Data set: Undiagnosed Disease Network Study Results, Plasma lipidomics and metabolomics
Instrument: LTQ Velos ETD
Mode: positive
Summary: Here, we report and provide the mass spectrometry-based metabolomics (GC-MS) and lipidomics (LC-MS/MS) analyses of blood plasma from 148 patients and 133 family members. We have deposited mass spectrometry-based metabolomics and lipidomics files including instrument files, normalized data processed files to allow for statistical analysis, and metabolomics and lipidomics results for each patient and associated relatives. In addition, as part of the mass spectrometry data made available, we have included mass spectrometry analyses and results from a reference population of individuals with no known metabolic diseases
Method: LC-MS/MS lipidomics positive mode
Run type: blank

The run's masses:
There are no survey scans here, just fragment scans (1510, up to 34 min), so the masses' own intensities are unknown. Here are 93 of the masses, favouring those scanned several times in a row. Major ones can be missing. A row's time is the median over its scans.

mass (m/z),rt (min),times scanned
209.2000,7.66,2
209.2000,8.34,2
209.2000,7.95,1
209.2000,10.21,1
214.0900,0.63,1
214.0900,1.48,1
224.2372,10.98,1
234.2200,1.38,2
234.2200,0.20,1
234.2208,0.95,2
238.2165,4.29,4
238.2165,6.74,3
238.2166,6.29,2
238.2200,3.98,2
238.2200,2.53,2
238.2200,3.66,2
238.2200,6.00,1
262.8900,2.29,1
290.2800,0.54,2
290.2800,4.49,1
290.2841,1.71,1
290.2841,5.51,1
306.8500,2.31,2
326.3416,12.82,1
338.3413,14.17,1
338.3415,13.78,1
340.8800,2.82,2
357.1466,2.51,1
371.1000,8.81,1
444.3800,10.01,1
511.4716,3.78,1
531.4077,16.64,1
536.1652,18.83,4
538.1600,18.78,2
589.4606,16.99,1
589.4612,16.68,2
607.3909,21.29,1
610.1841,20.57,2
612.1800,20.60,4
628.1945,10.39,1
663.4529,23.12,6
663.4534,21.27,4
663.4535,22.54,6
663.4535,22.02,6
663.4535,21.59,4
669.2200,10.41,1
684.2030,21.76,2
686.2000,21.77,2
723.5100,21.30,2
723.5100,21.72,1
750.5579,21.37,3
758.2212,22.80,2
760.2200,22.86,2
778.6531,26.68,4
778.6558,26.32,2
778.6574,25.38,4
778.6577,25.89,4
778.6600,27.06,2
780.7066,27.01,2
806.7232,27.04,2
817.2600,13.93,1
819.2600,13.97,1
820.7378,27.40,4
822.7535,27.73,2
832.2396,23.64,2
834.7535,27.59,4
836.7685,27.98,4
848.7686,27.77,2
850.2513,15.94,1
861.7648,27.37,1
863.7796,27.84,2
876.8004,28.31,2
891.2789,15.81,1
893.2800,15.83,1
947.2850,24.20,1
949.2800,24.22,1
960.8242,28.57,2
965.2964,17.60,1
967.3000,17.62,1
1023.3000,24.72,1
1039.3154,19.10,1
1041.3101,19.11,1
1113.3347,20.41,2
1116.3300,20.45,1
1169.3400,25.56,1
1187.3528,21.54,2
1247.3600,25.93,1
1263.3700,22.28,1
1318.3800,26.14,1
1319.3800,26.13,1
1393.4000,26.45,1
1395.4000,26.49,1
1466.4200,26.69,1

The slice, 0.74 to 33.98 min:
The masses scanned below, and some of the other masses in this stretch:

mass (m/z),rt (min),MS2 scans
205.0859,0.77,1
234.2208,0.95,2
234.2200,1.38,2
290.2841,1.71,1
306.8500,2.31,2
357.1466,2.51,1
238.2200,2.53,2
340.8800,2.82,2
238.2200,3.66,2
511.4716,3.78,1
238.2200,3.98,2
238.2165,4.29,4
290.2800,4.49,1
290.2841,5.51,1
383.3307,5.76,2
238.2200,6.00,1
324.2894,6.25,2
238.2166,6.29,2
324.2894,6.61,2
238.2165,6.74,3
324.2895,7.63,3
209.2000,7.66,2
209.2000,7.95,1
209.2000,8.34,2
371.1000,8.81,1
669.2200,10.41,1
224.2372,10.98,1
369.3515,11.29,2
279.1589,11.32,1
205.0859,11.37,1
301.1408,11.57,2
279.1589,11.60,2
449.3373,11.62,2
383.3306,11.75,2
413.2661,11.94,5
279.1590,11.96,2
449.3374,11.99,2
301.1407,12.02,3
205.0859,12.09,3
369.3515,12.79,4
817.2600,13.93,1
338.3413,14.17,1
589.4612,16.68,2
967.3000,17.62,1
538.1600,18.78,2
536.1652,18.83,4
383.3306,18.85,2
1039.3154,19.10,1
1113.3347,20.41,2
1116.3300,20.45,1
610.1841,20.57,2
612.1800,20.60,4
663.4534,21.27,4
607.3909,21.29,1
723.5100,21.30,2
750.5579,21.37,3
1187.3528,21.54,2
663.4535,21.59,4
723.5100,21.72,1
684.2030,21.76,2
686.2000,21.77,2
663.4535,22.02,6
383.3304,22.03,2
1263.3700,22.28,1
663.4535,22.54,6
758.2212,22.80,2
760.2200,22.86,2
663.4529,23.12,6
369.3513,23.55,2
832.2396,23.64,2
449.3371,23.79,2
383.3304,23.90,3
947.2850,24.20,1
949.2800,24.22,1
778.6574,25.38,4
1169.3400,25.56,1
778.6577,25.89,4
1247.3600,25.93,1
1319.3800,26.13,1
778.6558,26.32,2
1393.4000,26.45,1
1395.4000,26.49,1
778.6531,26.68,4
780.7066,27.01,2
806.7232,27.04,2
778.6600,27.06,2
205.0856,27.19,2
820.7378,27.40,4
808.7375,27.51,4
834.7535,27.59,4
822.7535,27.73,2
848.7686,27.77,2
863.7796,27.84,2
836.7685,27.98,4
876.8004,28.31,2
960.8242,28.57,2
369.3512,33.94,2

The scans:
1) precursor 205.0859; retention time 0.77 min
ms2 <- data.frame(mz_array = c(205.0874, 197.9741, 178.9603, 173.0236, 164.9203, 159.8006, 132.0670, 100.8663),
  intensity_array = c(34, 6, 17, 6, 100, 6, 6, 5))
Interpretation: Likely inorganic or metal-containing ion. A better scan would help confirm this. (p = 0.78)

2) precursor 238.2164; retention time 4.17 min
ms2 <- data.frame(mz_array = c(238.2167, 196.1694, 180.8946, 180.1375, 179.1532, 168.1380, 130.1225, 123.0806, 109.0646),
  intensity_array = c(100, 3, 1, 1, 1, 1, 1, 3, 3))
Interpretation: Composition C15H28NO+; not identified further. (p = 1.00).
Annotated peaks: 109.0646 C7H9O+; 123.0806 C8H11O+; 130.1225 C7H16NO+; 168.1380 C10H18NO+ loss of C5H10; 180.1375 C11H18NO+ loss of C4H10; 196.1694 C12H22NO+ loss of C3H6; 238.2167 C15H28NO+ precursor

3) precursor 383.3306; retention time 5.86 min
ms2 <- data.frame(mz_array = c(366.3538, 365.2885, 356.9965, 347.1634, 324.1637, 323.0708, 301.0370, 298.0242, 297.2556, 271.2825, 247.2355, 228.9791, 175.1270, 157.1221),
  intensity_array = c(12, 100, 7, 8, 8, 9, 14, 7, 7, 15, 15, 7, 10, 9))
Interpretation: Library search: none. Formula: undetermined. By mass alone: 157.1221 C9H17O2+.

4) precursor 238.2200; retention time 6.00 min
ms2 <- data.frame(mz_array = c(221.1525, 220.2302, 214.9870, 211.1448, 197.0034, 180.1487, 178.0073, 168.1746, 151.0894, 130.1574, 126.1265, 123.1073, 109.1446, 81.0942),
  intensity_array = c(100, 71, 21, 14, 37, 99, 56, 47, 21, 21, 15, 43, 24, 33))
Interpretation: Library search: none. Formula: undetermined.

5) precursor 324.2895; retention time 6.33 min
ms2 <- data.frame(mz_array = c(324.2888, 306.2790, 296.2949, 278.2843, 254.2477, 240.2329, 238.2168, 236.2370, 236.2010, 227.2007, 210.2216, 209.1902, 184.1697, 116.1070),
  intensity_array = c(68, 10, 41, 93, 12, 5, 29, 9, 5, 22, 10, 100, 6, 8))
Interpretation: Composition C20H38NO2+; not identified further. (p = 0.98).
Annotated peaks: 116.1070 C6H14NO+; 184.1697 C11H22NO+; 209.1902 C14H25O+; 210.2216 C14H28N+; 227.2007 C14H27O2+ loss of C6H11N; 236.2010 C15H26NO+ loss of C5H12O; 236.2370 C16H30N+ loss of C4H8O2; 238.2168 C15H28NO+ loss of C5H10O; 240.2329 C15H30NO+ loss of C5H8O; 254.2477 C16H32NO+ loss of C4H6O; 278.2843 C19H36N+ loss of CH2O2; 296.2949 C19H38NO+ loss of CO; 306.2790 C20H36NO+ loss of H2O; 324.2888 C20H38NO2+ precursor

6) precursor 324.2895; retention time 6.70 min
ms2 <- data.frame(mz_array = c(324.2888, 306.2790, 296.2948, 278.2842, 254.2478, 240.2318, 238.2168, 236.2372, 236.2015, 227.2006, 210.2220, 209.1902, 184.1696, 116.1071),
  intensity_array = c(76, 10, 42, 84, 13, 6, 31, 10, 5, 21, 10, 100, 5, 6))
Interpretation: Composition C20H38NO2+; not identified further. (p = 0.98).
Annotated peaks: 116.1071 C6H14NO+; 184.1696 C11H22NO+; 209.1902 C14H25O+; 210.2220 C14H28N+; 227.2006 C14H27O2+ loss of C6H11N; 236.2015 C15H26NO+ loss of C5H12O; 236.2372 C16H30N+ loss of C4H8O2; 238.2168 C15H28NO+ loss of C5H10O; 240.2318 C15H30NO+ loss of C5H8O; 254.2478 C16H32NO+ loss of C4H6O; 278.2842 C19H36N+ loss of CH2O2; 296.2948 C19H38NO+ loss of CO; 306.2790 C20H36NO+ loss of H2O; 324.2888 C20H38NO2+ precursor

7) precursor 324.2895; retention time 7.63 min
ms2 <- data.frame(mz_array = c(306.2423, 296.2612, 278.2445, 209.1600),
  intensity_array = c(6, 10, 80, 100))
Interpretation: Tentative composition C20H38NO2+. Some main peaks are unassigned, so the spectrum may be mixed.

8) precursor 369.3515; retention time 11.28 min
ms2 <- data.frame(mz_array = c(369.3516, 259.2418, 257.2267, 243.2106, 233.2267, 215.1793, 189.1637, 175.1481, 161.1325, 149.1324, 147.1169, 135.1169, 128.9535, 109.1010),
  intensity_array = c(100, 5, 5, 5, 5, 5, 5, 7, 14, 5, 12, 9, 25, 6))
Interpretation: [M+H-H2O]+ of C27H46O; best candidate, uncertain: Cholesterol, CC(C)CCCC(C)C1CCC2C3CC=C4CC(O)CCC4(C)C3CCC12C. (p = 0.60). Class: Steroids and steroid derivatives.
Annotated peaks: 109.1010 C8H13+; 135.1169 C10H15+; 147.1169 C11H15+; 149.1324 C11H17+; 161.1325 C12H17+; 175.1481 C13H19+; 189.1637 C14H21+; 215.1793 C16H23+; 233.2267 C17H29+; 243.2106 C18H27+; 257.2267 C19H29+; 259.2418 C19H31+; 369.3516 C27H45+ precursor
Structure candidates for C27H46O [M+H-H2O]+, most likely first: Cholesterol, CC(C)CCCC(C)C1CCC2C3CC=C4CC(O)CCC4(C)C3CCC12C (0.60); something else (0.40)

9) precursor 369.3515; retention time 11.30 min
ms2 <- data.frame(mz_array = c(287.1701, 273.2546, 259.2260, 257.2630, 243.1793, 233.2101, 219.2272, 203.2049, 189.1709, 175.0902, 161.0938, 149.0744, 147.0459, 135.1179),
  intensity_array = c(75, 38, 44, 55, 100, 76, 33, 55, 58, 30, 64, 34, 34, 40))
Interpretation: Composition C27H45+; not identified further. A better scan would help confirm this. Some main peaks are unassigned, so the spectrum may be mixed.

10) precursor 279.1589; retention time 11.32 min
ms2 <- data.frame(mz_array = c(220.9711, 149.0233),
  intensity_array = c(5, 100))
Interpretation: Likely formula C16H22O4 ([M+H]+, ion C16H23O4+). (p = 0.87). Class: Benzene and substituted derivatives. A better scan would help confirm this.
Annotated peaks: 149.0233 C8H5O3+

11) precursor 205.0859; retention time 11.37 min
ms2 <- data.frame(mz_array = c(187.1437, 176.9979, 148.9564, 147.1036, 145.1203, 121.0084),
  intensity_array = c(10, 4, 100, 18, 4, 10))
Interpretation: Tentative composition C12H13O3+. A better scan would help confirm this. Some main peaks are unassigned, so the spectrum may be mixed.

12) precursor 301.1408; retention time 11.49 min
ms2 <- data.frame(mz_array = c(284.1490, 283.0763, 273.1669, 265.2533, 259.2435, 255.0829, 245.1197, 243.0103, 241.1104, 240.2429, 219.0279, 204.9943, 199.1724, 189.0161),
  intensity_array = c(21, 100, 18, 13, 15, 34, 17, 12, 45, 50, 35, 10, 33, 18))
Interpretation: Composition C16H22NaO4+; not identified further. A better scan would help confirm this. Some main peaks are unassigned, so the spectrum may be mixed.

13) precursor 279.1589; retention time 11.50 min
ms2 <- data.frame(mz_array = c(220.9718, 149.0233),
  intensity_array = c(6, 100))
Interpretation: Likely formula C16H22O4 ([M+H]+, ion C16H23O4+). (p = 0.98). Class: Benzene and substituted derivatives.
Annotated peaks: 149.0233 C8H5O3+

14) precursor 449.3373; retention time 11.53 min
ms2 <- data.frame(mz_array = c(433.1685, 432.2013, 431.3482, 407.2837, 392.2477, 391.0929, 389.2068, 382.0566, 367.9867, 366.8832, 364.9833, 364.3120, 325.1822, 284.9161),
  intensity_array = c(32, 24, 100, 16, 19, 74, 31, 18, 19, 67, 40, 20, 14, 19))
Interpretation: Tentative composition C26H45N2O4+. A better scan would help confirm this. Some main peaks are unassigned, so the spectrum may be mixed.

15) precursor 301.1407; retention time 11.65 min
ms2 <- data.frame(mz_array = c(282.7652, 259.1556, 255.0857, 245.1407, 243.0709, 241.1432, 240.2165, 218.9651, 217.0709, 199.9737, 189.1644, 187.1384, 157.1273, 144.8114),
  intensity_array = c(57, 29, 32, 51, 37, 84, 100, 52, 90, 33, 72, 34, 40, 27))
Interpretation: Composition C16H22NaO4+; not identified further. A better scan would help confirm this. Some main peaks are unassigned, so the spectrum may be mixed.

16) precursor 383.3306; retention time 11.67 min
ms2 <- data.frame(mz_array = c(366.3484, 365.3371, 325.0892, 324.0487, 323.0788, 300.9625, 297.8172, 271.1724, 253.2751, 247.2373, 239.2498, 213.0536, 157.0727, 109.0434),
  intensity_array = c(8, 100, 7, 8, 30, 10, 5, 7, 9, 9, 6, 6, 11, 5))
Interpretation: Tentative composition C27H43O+. A better scan would help confirm this. Some main peaks are unassigned, so the spectrum may be mixed.

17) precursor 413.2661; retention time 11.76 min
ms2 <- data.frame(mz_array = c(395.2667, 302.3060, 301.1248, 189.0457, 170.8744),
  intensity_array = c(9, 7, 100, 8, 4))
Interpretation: Tentative composition C24H38NaO4+. A better scan would help confirm this.

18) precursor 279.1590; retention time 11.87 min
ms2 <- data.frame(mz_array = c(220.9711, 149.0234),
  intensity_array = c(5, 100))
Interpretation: Likely formula C16H22O4 ([M+H]+, ion C16H23O4+). (p = 0.97). Class: Benzene and substituted derivatives.
Annotated peaks: 149.0234 C8H5O3+

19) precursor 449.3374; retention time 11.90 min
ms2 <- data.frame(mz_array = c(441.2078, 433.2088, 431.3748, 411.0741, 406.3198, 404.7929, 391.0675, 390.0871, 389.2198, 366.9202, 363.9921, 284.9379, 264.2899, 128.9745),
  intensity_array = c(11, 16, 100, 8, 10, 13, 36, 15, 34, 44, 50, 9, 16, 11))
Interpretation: Tentative composition C26H45N2O4+. A better scan would help confirm this. Some main peaks are unassigned, so the spectrum may be mixed.

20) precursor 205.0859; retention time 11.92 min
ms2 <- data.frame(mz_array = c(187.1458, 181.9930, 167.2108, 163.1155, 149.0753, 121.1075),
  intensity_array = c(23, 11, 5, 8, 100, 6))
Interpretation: Tentative composition C12H13O3+. A better scan would help confirm this. Some main peaks are unassigned, so the spectrum may be mixed.

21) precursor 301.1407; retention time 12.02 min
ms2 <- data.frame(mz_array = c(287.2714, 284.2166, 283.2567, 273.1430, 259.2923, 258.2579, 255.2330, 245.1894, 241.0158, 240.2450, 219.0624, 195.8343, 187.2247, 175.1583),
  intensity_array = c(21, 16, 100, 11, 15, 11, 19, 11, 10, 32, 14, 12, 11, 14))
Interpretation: Composition C16H22NaO4+; not identified further. A better scan would help confirm this. Some main peaks are unassigned, so the spectrum may be mixed.

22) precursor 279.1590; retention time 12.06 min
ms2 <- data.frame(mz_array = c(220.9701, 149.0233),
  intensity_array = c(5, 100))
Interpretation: Likely formula C16H22O4 ([M+H]+, ion C16H23O4+). (p = 0.81). Class: Benzene and substituted derivatives.
Annotated peaks: 149.0233 C8H5O3+
Structure candidates for C16H22O4 [M+H]+, most likely first: Dibutyl phthalate, CCCCOC(=O)c1ccccc1C(=O)OCCCC (0.27); Diisobutyl phthalate, CC(C)COC(=O)c1ccccc1C(=O)OCC(C)C (0.06); Octyl hydrogen phthalate, CCCCCCCCOC(=O)c1ccccc1C(=O)O (0.05); something else (0.62)

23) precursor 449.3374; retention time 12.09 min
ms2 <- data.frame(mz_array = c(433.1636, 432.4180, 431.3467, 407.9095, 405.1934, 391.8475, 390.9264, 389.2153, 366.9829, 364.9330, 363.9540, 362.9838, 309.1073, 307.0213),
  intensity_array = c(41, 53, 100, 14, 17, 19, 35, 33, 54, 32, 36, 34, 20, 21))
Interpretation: Tentative composition C26H45N2O4+. A better scan would help confirm this. Some main peaks are unassigned, so the spectrum may be mixed.

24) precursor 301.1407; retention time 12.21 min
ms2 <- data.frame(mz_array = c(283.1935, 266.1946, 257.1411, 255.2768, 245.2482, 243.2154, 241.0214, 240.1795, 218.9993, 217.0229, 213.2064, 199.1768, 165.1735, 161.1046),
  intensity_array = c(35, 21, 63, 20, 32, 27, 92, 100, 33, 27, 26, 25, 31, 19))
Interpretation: Composition C16H22NaO4+; not identified further. A better scan would help confirm this. Some main peaks are unassigned, so the spectrum may be mixed.

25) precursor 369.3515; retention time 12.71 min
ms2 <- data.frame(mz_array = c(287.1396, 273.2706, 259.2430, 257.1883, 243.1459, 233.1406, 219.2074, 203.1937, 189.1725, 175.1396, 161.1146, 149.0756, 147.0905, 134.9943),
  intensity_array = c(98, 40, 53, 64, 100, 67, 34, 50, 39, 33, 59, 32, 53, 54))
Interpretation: Composition C27H45+; not identified further. A better scan would help confirm this. Some main peaks are unassigned, so the spectrum may be mixed.

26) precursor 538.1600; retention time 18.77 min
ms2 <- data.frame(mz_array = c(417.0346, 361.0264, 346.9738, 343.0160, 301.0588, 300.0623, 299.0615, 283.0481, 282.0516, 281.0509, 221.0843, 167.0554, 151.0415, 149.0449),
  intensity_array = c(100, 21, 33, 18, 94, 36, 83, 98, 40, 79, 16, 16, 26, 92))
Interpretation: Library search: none. Formula: undetermined. By mass alone: 149.0449 C5H9O5+.

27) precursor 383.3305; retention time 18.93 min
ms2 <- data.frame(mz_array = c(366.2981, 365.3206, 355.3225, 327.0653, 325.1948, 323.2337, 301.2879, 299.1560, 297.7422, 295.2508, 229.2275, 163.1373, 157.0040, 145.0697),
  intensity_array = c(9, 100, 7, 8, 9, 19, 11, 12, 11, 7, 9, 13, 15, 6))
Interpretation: Likely formula C27H42O ([M+H]+, ion C27H43O+). (p = 0.84). Class: Steroids and steroid derivatives.
Annotated peaks: 365.3206 C27H41+ loss of H2O
Structure candidates, most likely first: 7-dehydrodesmosterol, CC(C)=CCCC(C)C1CCC2C3=CC=C4CC(O)CCC4(C)C3CCC21C as [M+H]+ (0.47); cholesta-5,7-dien-3beta,25-diol, CC(CCCC(C)(C)O)C1CCC2C3=CC=C4CC(O)CCC4(C)C3CCC21C as [M+H-H2O]+ (0.04); CC(C)CCCC(C)C1CCC2C3=CC=C4CC(O)CCC4(C)C3=CCC21C as [M+H]+ (0.03); something else (0.46)

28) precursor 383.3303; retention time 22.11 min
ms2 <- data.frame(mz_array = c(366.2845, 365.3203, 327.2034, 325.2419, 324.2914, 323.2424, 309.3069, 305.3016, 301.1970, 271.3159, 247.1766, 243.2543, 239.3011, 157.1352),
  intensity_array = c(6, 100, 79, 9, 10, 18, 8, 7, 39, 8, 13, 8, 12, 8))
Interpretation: Tentative composition C27H43O+.

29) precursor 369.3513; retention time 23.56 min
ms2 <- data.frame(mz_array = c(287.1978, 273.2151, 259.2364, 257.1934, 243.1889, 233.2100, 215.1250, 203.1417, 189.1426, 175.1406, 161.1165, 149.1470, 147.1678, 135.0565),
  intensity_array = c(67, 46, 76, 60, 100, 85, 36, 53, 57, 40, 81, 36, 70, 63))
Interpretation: Composition C27H45+; not identified further. A better scan would help confirm this. Some main peaks are unassigned, so the spectrum may be mixed.

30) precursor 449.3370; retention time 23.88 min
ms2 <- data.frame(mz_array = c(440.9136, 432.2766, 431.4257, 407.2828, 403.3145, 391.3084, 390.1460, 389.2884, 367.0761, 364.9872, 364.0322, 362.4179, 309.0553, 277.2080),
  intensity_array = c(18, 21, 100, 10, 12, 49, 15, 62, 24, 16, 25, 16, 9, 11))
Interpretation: Composition C26H45N2O4+; not identified further. A better scan would help confirm this. Some main peaks are unassigned, so the spectrum may be mixed.

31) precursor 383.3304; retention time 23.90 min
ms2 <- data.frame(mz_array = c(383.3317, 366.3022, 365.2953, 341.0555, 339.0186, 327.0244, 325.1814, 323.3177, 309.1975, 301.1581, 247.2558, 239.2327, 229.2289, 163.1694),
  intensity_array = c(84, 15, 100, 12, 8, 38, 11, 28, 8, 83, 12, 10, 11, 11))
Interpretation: Tentative composition C27H43O+. A better scan would help confirm this. Some main peaks are unassigned, so the spectrum may be mixed.

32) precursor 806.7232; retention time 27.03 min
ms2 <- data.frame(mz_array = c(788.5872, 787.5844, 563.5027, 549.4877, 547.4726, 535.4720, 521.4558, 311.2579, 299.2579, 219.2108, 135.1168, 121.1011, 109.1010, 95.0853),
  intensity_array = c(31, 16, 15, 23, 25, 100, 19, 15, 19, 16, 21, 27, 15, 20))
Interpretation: triacylglycerol; TG 47:2; C50H92O6; [M+NH4]+.
Annotated peaks: 95.0853 C7H11+; 109.1010 C8H13+; 121.1011 C9H13+; 135.1168 C10H15+; 219.2108 C16H27+; 299.2579 C18H35O3+; 311.2579 C19H35O3+; 521.4558 C33H61O4+; 535.4720 C34H63O4+; 547.4726 C35H63O4+; 549.4877 C35H65O4+; 563.5027 C36H67O4+

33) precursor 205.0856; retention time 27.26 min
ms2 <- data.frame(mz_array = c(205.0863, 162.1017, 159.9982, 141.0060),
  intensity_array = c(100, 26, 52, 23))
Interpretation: Tentative composition C12H13O3+.

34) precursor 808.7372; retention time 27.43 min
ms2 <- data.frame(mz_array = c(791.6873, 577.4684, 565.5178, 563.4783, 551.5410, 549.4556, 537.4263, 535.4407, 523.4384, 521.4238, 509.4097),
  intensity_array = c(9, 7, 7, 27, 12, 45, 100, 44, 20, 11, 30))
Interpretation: Tentative composition C50H98NO6+. Some main peaks are unassigned, so the spectrum may be mixed.

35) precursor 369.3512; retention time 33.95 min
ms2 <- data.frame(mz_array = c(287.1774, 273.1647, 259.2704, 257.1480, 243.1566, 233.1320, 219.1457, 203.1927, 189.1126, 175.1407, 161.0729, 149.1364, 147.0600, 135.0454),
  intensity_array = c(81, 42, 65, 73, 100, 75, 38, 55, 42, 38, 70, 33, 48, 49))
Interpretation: Composition C27H45+; not identified further. A better scan would help confirm this. Some main peaks are unassigned, so the spectrum may be mixed.

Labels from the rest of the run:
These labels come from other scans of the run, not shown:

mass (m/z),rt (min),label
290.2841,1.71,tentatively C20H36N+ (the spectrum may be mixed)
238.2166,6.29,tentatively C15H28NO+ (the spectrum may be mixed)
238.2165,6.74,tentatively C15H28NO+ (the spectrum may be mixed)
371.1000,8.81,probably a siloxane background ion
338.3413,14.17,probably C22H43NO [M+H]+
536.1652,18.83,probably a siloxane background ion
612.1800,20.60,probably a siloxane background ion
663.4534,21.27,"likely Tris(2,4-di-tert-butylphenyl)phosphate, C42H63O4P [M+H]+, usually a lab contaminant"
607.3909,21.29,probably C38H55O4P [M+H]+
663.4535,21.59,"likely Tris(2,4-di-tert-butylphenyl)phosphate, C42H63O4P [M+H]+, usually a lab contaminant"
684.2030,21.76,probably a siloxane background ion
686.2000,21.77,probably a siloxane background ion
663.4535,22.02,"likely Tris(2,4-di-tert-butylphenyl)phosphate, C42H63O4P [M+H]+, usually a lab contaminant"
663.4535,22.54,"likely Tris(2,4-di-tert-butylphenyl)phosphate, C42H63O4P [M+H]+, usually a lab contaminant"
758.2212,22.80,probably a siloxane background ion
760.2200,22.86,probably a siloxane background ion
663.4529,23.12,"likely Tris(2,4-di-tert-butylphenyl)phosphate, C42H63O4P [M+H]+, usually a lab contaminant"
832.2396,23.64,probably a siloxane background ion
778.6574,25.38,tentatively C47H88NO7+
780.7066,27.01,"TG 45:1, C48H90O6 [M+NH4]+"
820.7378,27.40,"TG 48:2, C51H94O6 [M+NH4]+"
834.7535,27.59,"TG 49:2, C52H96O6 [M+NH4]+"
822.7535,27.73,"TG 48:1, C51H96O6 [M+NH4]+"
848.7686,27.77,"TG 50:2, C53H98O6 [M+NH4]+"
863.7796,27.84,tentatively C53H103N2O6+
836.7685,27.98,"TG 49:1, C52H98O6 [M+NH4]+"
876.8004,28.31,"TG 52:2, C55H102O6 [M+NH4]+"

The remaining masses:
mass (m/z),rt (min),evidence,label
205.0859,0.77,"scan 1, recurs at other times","probably an inorganic or metal-containing ion (perhaps background, or a peak's tail)"
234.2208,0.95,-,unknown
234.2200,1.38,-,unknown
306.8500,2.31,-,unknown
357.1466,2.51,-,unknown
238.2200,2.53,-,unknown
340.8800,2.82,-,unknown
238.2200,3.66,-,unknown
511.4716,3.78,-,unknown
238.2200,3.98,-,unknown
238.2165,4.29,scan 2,C15H28NO+
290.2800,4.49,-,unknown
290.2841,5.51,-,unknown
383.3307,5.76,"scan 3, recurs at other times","unknown (perhaps background, or a peak's tail)"
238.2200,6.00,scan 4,unknown
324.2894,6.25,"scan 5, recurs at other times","C20H38NO2+ (perhaps background, or a peak's tail)"
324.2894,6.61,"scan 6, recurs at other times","C20H38NO2+ (perhaps background, or a peak's tail)"
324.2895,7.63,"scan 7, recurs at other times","tentatively C20H38NO2+ (the spectrum may be mixed) (perhaps background, or a peak's tail)"
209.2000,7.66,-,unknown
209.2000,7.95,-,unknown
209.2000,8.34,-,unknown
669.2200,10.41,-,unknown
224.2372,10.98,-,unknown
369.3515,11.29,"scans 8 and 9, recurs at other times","tentatively Cholesterol, C27H46O [M+H-H2O]+ (perhaps background, or a peak's tail)"
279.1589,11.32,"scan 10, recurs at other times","probably C16H22O4 [M+H]+ (perhaps background, or a peak's tail)"
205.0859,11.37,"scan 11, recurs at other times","tentatively C12H13O3+ (the spectrum may be mixed) (perhaps background, or a peak's tail)"
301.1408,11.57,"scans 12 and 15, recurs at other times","probably C16H22NaO4+ (the spectrum may be mixed) (perhaps background, or a peak's tail)"
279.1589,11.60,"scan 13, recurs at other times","probably C16H22O4 [M+H]+ (perhaps background, or a peak's tail)"
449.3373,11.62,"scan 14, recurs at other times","tentatively C26H45N2O4+ (the spectrum may be mixed) (perhaps background, or a peak's tail)"
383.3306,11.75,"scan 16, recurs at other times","tentatively C27H43O+ (the spectrum may be mixed) (perhaps background, or a peak's tail)"
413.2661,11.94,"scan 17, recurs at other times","tentatively C24H38NaO4+ (perhaps background, or a peak's tail)"
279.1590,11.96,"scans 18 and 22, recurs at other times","probably C16H22O4 [M+H]+ (perhaps background, or a peak's tail)"
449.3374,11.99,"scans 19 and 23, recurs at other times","tentatively C26H45N2O4+ (the spectrum may be mixed) (perhaps background, or a peak's tail)"
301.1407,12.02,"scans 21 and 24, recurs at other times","probably C16H22NaO4+ (the spectrum may be mixed) (perhaps background, or a peak's tail)"
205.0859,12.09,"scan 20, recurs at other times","tentatively C12H13O3+ (the spectrum may be mixed) (perhaps background, or a peak's tail)"
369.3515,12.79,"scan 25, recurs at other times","probably C27H45+ (the spectrum may be mixed) (perhaps background, or a peak's tail)"
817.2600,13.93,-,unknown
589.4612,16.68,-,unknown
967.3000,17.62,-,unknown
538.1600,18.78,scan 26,unknown
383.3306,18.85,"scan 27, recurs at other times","probably C27H42O [M+H]+ (perhaps background, or a peak's tail)"
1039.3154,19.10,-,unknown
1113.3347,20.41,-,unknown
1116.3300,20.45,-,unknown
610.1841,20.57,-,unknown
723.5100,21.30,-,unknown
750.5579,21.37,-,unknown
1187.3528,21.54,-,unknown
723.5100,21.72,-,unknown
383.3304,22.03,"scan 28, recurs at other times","tentatively C27H43O+ (perhaps background, or a peak's tail)"
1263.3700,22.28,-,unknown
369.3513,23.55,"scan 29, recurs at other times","probably C27H45+ (the spectrum may be mixed) (perhaps background, or a peak's tail)"
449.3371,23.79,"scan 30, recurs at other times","probably C26H45N2O4+ (the spectrum may be mixed) (perhaps background, or a peak's tail)"
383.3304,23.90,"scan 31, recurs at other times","tentatively C27H43O+ (the spectrum may be mixed) (perhaps background, or a peak's tail)"
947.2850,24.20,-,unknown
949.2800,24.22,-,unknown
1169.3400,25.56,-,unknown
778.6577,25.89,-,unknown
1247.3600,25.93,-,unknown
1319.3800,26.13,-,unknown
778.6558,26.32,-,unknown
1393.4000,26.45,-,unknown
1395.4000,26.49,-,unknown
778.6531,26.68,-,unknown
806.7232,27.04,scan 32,"TG 47:2, C50H92O6 [M+NH4]+"
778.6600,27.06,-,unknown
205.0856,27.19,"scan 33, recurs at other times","tentatively C12H13O3+ (perhaps background, or a peak's tail)"
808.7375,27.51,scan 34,tentatively C50H98NO6+ (the spectrum may be mixed)
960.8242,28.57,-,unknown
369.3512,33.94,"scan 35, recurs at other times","probably C27H45+ (the spectrum may be mixed) (perhaps background, or a peak's tail)"